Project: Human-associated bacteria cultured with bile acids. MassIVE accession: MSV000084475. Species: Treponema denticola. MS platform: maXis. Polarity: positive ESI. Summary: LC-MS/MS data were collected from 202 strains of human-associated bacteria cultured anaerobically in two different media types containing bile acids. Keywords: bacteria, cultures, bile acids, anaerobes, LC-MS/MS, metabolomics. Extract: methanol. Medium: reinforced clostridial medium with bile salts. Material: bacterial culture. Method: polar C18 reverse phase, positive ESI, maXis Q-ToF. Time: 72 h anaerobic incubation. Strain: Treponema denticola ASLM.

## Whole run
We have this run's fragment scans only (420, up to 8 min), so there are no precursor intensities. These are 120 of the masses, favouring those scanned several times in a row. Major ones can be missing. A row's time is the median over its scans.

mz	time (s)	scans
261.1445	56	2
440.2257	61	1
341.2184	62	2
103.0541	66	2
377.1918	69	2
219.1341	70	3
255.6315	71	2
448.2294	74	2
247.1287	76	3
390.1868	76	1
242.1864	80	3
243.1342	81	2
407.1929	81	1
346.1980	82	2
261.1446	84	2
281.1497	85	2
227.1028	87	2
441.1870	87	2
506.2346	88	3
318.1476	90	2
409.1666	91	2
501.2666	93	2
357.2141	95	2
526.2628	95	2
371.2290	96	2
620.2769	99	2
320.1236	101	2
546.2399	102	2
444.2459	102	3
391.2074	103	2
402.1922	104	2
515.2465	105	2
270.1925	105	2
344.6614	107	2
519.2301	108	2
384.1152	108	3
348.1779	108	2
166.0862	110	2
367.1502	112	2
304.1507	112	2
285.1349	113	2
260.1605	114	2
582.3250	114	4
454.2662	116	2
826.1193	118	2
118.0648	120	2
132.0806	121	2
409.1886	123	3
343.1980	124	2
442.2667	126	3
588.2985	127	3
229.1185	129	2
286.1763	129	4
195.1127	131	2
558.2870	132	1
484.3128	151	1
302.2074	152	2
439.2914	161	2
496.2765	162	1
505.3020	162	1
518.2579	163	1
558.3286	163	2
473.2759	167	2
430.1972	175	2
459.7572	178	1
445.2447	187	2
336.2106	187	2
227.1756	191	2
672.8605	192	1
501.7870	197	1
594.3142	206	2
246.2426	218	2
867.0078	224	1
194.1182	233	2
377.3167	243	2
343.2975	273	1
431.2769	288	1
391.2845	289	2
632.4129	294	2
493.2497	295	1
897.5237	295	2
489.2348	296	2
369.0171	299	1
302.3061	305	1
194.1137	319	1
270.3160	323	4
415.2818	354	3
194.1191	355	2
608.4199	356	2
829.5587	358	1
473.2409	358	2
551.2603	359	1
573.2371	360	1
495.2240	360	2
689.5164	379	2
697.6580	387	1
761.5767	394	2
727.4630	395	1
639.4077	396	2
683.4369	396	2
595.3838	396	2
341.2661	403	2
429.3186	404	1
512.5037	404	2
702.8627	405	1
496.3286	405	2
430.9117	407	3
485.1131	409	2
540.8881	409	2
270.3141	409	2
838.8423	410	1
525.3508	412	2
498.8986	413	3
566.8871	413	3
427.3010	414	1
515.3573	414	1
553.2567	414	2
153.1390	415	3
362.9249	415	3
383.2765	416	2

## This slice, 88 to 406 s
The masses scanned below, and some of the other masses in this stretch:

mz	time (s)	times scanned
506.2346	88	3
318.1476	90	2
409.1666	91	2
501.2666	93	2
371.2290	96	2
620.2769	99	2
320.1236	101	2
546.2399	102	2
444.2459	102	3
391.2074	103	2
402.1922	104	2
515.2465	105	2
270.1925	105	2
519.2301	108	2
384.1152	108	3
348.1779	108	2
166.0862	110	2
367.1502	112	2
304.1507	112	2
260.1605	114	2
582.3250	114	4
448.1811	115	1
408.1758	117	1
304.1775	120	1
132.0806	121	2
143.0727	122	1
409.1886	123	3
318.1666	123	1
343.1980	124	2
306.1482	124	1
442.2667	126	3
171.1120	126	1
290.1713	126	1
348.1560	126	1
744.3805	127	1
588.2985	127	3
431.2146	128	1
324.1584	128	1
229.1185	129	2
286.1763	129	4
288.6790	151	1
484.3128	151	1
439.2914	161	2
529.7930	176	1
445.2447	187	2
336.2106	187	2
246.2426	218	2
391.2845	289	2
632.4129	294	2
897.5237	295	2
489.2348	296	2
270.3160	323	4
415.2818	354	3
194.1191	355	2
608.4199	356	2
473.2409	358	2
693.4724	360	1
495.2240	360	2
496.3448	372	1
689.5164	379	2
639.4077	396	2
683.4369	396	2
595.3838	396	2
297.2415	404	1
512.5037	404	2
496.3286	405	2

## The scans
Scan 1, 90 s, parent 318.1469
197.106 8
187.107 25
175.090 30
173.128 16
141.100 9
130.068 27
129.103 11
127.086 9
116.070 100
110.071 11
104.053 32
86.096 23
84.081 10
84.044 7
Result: Ion C13H24N3O4S+, likely [M+H]+ of C13H23N3O4S; structure open. This scan alone may not settle the call. (p = 0.77).
Candidates for C13H23N3O4S [M+H]+, with the chance of each: Met-Ala-Pro, CSCCC(N)C(=O)NC(C)C(=O)N1CCCC1C(=O)O: 45% | something else: 55%
Annotated peaks: m/z 84.044 C4H6NO+ | m/z 84.081 C5H10N+ | m/z 86.096 C5H12N+ | m/z 104.053 C4H10NS+ | m/z 110.071 C5H8N3+ | m/z 116.070 C5H10NO2+ | m/z 127.086 C6H11N2O+ | m/z 129.103 C6H13N2O+ | m/z 130.068 C6H12NS+ | m/z 173.128 C8H17N2O2+ | m/z 175.090 C7H15N2OS+ | m/z 187.107 C8H15N2O3+

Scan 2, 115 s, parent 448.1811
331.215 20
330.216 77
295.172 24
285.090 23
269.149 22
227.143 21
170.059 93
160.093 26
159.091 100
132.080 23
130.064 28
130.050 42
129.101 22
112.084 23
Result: Tentatively NC(=O)CCC(NC(=O)C(CC(=O)O)NC(=O)C(N)Cc1c[nH]c2ccccc12)C(=O)O or a related isomer (C20H25N5O7, [M+H]+). (p = 0.62).
Annotated peaks: m/z 130.050 C5H8NO3+ | m/z 132.080 C9H10N+ | m/z 159.091 C10H11N2+ | m/z 170.059 C11H8NO+ | m/z 227.143 C16H19O+ | m/z 269.149 C13H21N2O4+ | m/z 285.090 C18H11N3O+•

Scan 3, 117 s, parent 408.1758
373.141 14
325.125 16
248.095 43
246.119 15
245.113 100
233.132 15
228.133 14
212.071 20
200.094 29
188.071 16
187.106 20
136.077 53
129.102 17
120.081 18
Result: Ion C19H26N3O7+, likely [M+H]+ of C19H25N3O7; structure open. (p = 0.77).
Candidates for C19H25N3O7 [M+H]+, with the chance of each: Tyr-Pro-Glu, NC(Cc1ccc(O)cc1)C(=O)N1CCCC1C(=O)NC(CCC(=O)O)C(=O)O: 21% | Tyr-Glu-Pro, NC(Cc1ccc(O)cc1)C(=O)NC(CCC(=O)O)C(=O)N1CCCC1C(=O)O: 5% | something else: 74%
Annotated peaks: m/z 120.081 C8H10N+ | m/z 129.102 C6H13N2O+ | m/z 188.071 C11H10NO2+ | m/z 200.094 C12H12N2O+• | m/z 212.071 C13H10NO2+ | m/z 228.133 C10H18N3O3+ | m/z 233.132 C18H17+ | m/z 245.113 C10H17N2O5+ | m/z 248.095 C16H12N2O+• | m/z 373.141 C19H21N2O6+ (H2O + NH3 lost)

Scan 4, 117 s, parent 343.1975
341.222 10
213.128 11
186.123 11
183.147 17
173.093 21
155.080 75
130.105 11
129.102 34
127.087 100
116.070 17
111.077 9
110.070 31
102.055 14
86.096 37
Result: Tentative composition C15H27N4O5+. (p = 0.57).
Annotated peaks: m/z 86.096 C5H12N+ | m/z 102.055 C4H8NO2+ | m/z 116.070 C5H10NO2+ | m/z 127.087 C6H11N2O+ | m/z 129.102 C6H13N2O+ | m/z 186.123 C8H16N3O2+

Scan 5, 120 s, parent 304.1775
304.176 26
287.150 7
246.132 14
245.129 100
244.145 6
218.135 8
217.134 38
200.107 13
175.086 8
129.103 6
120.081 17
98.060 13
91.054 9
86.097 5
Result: [M+H]+ of C15H21N5O2; probably N=C(N)NCCCC1NC(=O)C(Cc2ccccc2)NC1=O or a near isomer. (p = 0.74). Class: Carboxylic acids and derivatives.
Annotated peaks: m/z 86.097 C5H12N+ | m/z 91.054 C7H7+ | m/z 98.060 C5H8NO+ | m/z 120.081 C8H10N+ | m/z 129.103 C6H13N2O+ | m/z 175.086 C10H11N2O+ | m/z 200.107 C13H14NO+ | m/z 217.134 C13H17N2O+ (C2H5N3O lost) | m/z 244.145 C14H18N3O+ (CH4N2O lost) | m/z 245.129 C14H17N2O2+ (CH5N3 lost) | m/z 287.150 C15H19N4O2+ (NH3 lost) | m/z 304.176 precursor

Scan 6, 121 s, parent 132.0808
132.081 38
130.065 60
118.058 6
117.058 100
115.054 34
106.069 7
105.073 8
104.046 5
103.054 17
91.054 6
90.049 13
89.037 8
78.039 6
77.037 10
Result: Ion formula C9H10N+; adduct and structure open. This scan alone may not settle the call. (p = 0.97).
Annotated peaks: m/z 91.054 C7H7+ (C2H3N lost) | m/z 103.054 C8H7+ (CH3N lost) | m/z 115.054 C9H7+ (NH3 lost) | m/z 117.058 C8H7N+• | m/z 132.081 precursor

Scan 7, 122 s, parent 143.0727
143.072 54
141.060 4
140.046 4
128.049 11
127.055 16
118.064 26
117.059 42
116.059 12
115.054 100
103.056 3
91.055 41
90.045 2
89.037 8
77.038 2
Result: Small ions: 128.049 C9H6N+, 127.055 C10H7+, 115.054 C9H7+, 91.055 C7H7+. No formula scored well. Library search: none.

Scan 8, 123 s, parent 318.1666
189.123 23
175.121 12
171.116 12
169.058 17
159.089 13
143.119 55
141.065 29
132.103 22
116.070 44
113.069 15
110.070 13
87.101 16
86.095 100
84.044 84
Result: Ion C13H24N3O6+, likely [M+H]+ of C13H23N3O6; structure open. (p = 0.79).
Candidates for C13H23N3O6 [M+H]+, with the chance of each: Gly-Leu-Glu, CC(C)CC(NC(=O)CN)C(=O)NC(CCC(=O)O)C(=O)O: 15% | Glu-Gly-Ile, CCC(C)C(NC(=O)CNC(=O)C(N)CCC(=O)O)C(=O)O: 8% | Gly-Ile-Glu, CCC(C)C(NC(=O)CN)C(=O)NC(CCC(=O)O)C(=O)O: 7% | Gly-Glu-Leu, CC(C)CC(NC(=O)C(CCC(=O)O)NC(=O)CN)C(=O)O: 6% | Gly-Glu-Ile, CCC(C)C(NC(=O)C(CCC(=O)O)NC(=O)CN)C(=O)O: 6% | something else: 58%
Annotated peaks: m/z 84.044 C4H6NO+ | m/z 116.070 C5H10NO2+ | m/z 132.103 C6H14NO2+ | m/z 141.065 C6H9N2O2+ | m/z 143.119 C7H15N2O+ | m/z 189.123 C8H17N2O3+

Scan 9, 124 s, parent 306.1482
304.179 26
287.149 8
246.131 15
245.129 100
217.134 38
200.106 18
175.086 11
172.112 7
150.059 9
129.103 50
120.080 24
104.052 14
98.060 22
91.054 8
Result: Tentative composition C12H24N3O4S+. This scan alone may not settle the call.

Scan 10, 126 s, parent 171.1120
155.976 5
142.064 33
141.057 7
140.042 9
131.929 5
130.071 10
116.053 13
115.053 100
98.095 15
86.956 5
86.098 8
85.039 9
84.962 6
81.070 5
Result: Tentative composition C8H15N2O2+. Much of the strong signal is not assigned to this ion.

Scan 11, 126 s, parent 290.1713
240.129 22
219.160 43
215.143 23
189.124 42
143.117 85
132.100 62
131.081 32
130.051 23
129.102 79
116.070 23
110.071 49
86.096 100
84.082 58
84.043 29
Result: Ion C12H24N3O5+, likely [M+H]+ of C12H23N3O5; structure open. (p = 0.77).
Annotated peaks: m/z 84.043 C4H6NO+ | m/z 84.082 C5H10N+ | m/z 86.096 C5H12N+ | m/z 110.071 C5H8N3+ | m/z 116.070 C5H10NO2+ | m/z 129.102 C6H13N2O+ | m/z 131.081 C5H11N2O2+ | m/z 189.124 C8H17N2O3+ | m/z 219.160 C11H23O4+ (CHN3O lost)

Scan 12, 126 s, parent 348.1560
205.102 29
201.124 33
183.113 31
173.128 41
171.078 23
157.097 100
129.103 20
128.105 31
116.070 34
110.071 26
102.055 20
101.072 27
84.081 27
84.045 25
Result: Ion C17H22N3O5+, likely [M+H]+ of C17H21N3O5; structure open. This scan alone may not settle the call. (p = 0.74).
Annotated peaks: m/z 84.045 C4H6NO+ | m/z 84.081 C5H10N+ | m/z 101.072 C4H9N2O+ | m/z 102.055 C4H8NO2+ | m/z 110.071 C5H8N3+ | m/z 116.070 C5H10NO2+ | m/z 129.103 C6H13N2O+ | m/z 157.097 C7H13N2O2+ | m/z 173.128 C8H17N2O2+ | m/z 183.113 C9H15N2O2+ | m/z 201.124 C9H17N2O3+ | m/z 205.102 C16H13+

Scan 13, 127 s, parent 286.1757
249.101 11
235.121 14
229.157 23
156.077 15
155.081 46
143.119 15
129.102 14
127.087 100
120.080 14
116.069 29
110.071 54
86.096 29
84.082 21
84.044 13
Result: Ion C13H24N3O4+, likely [M+H]+ of C13H23N3O4; structure open. (p = 0.80).
Candidates for C13H23N3O4 [M+H]+, with the chance of each: Pro-Gly-Ile, CCC(C)C(NC(=O)CNC(=O)C1CCCN1)C(=O)O: 22% | Gly-Pro-Leu, CC(C)CC(NC(=O)C1CCCN1C(=O)CN)C(=O)O: 6% | Gly-Pro-Ile, CCC(C)C(NC(=O)C1CCCN1C(=O)CN)C(=O)O: 4% | something else: 68%
Annotated peaks: m/z 84.044 C4H6NO+ | m/z 84.082 C5H10N+ | m/z 86.096 C5H12N+ | m/z 110.071 C5H8N3+ | m/z 120.080 C8H10N+ | m/z 127.087 C6H11N2O+ | m/z 129.102 C6H13N2O+ | m/z 143.119 C7H15N2O+ | m/z 155.081 C7H11N2O2+ | m/z 156.077 C6H10N3O2+ | m/z 235.121 C13H17NO3+•

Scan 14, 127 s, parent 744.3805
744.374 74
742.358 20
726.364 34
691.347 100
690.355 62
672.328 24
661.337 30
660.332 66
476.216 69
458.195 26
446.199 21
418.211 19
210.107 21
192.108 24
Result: No formula scored well. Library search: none.

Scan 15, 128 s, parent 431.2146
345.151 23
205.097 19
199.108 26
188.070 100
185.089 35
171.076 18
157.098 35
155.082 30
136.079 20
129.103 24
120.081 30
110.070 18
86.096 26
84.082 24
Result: Small ions: 171.076 C7H11N2O3+, 129.103 C6H13N2O+, 120.081 C8H10N+, 86.096 C5H12N+, 84.082 C5H10N+. No formula scored well. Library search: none.

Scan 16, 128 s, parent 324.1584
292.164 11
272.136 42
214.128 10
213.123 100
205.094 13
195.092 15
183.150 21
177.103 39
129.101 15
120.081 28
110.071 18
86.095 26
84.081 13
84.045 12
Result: Tentative composition C18H23NNaO3+. This scan alone may not settle the call. Much of the strong signal is not assigned to this ion.

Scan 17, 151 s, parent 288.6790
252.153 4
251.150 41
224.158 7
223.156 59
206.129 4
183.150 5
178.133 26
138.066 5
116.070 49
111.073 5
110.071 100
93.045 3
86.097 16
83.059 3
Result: Small ions: 86.097 C5H12N+. No formula scored well. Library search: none.

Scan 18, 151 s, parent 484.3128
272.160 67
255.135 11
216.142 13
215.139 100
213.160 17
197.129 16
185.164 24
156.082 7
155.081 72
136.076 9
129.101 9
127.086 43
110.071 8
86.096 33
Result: Tentatively CC(C)CC(NC(=O)C(N)C(C)C)C(=O)NCC(=O)N1CCCC1C(=O)NC(C(=O)O)C(C)C or a related isomer (C23H41N5O6, [M+H]+). (p = 0.50). Class: Polypeptides.
Candidates for C23H41N5O6 [M+H]+, with the chance of each: CC(C)CC(NC(=O)C(N)C(C)C)C(=O)NCC(=O)N1CCCC1C(=O)NC(C(=O)O)C(C)C: 19% | CCC(C)C(NC(=O)C(N)C(C)C)C(=O)NCC(=O)N1CCCC1C(=O)NC(C(=O)O)C(C)C (in silico): 4% | CCC(C)C(N)C(=O)NC(C(=O)NCC(=O)N1CCCC1C(=O)NC(C(=O)O)C(C)C)C(C)C (in silico): 3% | something else: 74%
Annotated peaks: m/z 86.096 C5H12N+ | m/z 110.071 C5H8N3+ | m/z 127.086 C6H11N2O+ | m/z 129.101 C6H13N2O+ | m/z 136.076 C8H10NO+ | m/z 155.081 C7H11N2O2+ | m/z 185.164 C10H21N2O+ | m/z 197.129 C10H17N2O2+ | m/z 213.160 C11H21N2O2+ | m/z 215.139 C10H19N2O3+ | m/z 255.135 C12H19N2O4+ | m/z 272.160 C12H22N3O4+

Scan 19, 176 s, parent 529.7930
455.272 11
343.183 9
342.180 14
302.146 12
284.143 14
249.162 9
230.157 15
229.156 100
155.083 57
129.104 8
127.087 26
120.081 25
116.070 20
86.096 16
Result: Small ions: 120.081 C8H10N+, 116.070 C5H10NO2+, 86.096 C5H12N+. No formula scored well. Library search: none.

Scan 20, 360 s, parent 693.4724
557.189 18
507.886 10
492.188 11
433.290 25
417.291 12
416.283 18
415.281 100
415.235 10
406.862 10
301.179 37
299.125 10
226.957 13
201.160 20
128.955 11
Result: Tentative composition C41H66NaO7+. Another ion of the same compound would help confirm this. (p = 0.76).
Annotated peaks: m/z 299.125 C16H20NaO4+ | m/z 415.281 C24H40NaO4+ | m/z 433.290 C24H42NaO5+

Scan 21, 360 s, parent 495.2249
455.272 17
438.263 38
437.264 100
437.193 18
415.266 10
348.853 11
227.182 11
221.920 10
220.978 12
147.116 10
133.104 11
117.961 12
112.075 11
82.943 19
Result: Neutral losses: SO3 to 415.266. Small ions: 147.116 C11H15+. No formula scored well. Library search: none.

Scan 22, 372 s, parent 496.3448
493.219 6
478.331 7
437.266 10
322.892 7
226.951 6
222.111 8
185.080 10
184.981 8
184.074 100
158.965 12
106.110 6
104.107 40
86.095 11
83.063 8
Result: Small ions: 104.107 C5H14NO+. Ranked ion formulas (unconfirmed): C31H46NO4+ 0.45. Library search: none.

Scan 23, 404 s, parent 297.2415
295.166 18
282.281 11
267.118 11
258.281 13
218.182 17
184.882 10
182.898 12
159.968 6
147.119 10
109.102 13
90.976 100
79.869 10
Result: Tentative composition C18H33O3+. This scan alone may not settle the call. Much of the strong signal is not assigned to this ion.

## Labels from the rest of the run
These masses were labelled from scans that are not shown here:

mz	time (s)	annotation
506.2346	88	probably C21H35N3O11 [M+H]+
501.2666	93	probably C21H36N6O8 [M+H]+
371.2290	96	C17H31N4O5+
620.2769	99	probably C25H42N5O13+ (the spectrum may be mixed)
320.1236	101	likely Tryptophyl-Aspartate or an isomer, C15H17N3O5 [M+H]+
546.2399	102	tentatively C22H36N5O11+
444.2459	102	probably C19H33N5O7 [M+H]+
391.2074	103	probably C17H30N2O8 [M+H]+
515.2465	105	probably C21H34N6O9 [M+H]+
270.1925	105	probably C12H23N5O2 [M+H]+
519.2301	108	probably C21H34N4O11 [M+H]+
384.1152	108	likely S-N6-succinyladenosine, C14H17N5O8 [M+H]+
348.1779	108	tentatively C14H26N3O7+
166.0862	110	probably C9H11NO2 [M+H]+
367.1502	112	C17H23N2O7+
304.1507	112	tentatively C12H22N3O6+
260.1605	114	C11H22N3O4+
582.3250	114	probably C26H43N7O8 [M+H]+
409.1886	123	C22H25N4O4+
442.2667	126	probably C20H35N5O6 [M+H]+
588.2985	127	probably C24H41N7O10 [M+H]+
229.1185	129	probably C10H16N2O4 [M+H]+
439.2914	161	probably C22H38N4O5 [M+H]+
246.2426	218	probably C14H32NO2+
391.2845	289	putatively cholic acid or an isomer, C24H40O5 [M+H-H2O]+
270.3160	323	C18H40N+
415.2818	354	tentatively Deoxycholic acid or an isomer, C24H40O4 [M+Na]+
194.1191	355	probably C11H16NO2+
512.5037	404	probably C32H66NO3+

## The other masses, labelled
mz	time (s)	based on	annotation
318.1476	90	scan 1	probably C13H23N3O4S [M+H]+
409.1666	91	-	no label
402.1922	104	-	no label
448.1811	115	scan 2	tentatively NC(=O)CCC(NC(=O)C(CC(=O)O)NC(=O)C(N)Cc1c[nH]c2ccccc12)C(=O)O or an isomer, C20H25N5O7 [M+H]+
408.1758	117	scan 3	probably C19H25N3O7 [M+H]+
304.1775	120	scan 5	likely N=C(N)NCCCC1NC(=O)C(Cc2ccccc2)NC1=O or an isomer, C15H21N5O2 [M+H]+
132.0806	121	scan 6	probably C9H10N+
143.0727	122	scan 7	no label
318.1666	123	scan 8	probably C13H23N3O6 [M+H]+
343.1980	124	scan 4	tentatively C15H27N4O5+
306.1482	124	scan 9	tentatively C12H24N3O4S+
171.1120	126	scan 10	tentatively C8H15N2O2+ (the spectrum may be mixed)
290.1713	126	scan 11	probably C12H23N3O5 [M+H]+
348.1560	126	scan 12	probably C17H21N3O5 [M+H]+
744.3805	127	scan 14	no label
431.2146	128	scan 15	no label
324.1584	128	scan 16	tentatively C18H23NNaO3+ (the spectrum may be mixed)
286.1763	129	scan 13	probably C13H23N3O4 [M+H]+
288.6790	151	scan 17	no label
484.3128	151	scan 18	tentatively CC(C)CC(NC(=O)C(N)C(C)C)C(=O)NCC(=O)N1CCCC1C(=O)NC(C(=O)O)C(C)C or an isomer, C23H41N5O6 [M+H]+
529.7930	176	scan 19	no label
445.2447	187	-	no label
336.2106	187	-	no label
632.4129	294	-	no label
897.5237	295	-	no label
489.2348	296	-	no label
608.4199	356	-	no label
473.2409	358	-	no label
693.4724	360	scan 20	tentatively C41H66NaO7+
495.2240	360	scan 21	no label
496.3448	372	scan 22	no label
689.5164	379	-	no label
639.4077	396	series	probably an ethoxylated polymer, one of a series with steps of C2H4O
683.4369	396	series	probably an ethoxylated polymer, one of a series with steps of C2H4O
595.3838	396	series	probably an ethoxylated polymer, one of a series with steps of C2H4O
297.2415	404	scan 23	tentatively C18H33O3+ (the spectrum may be mixed), in a PEG-type series, so probably a contaminant
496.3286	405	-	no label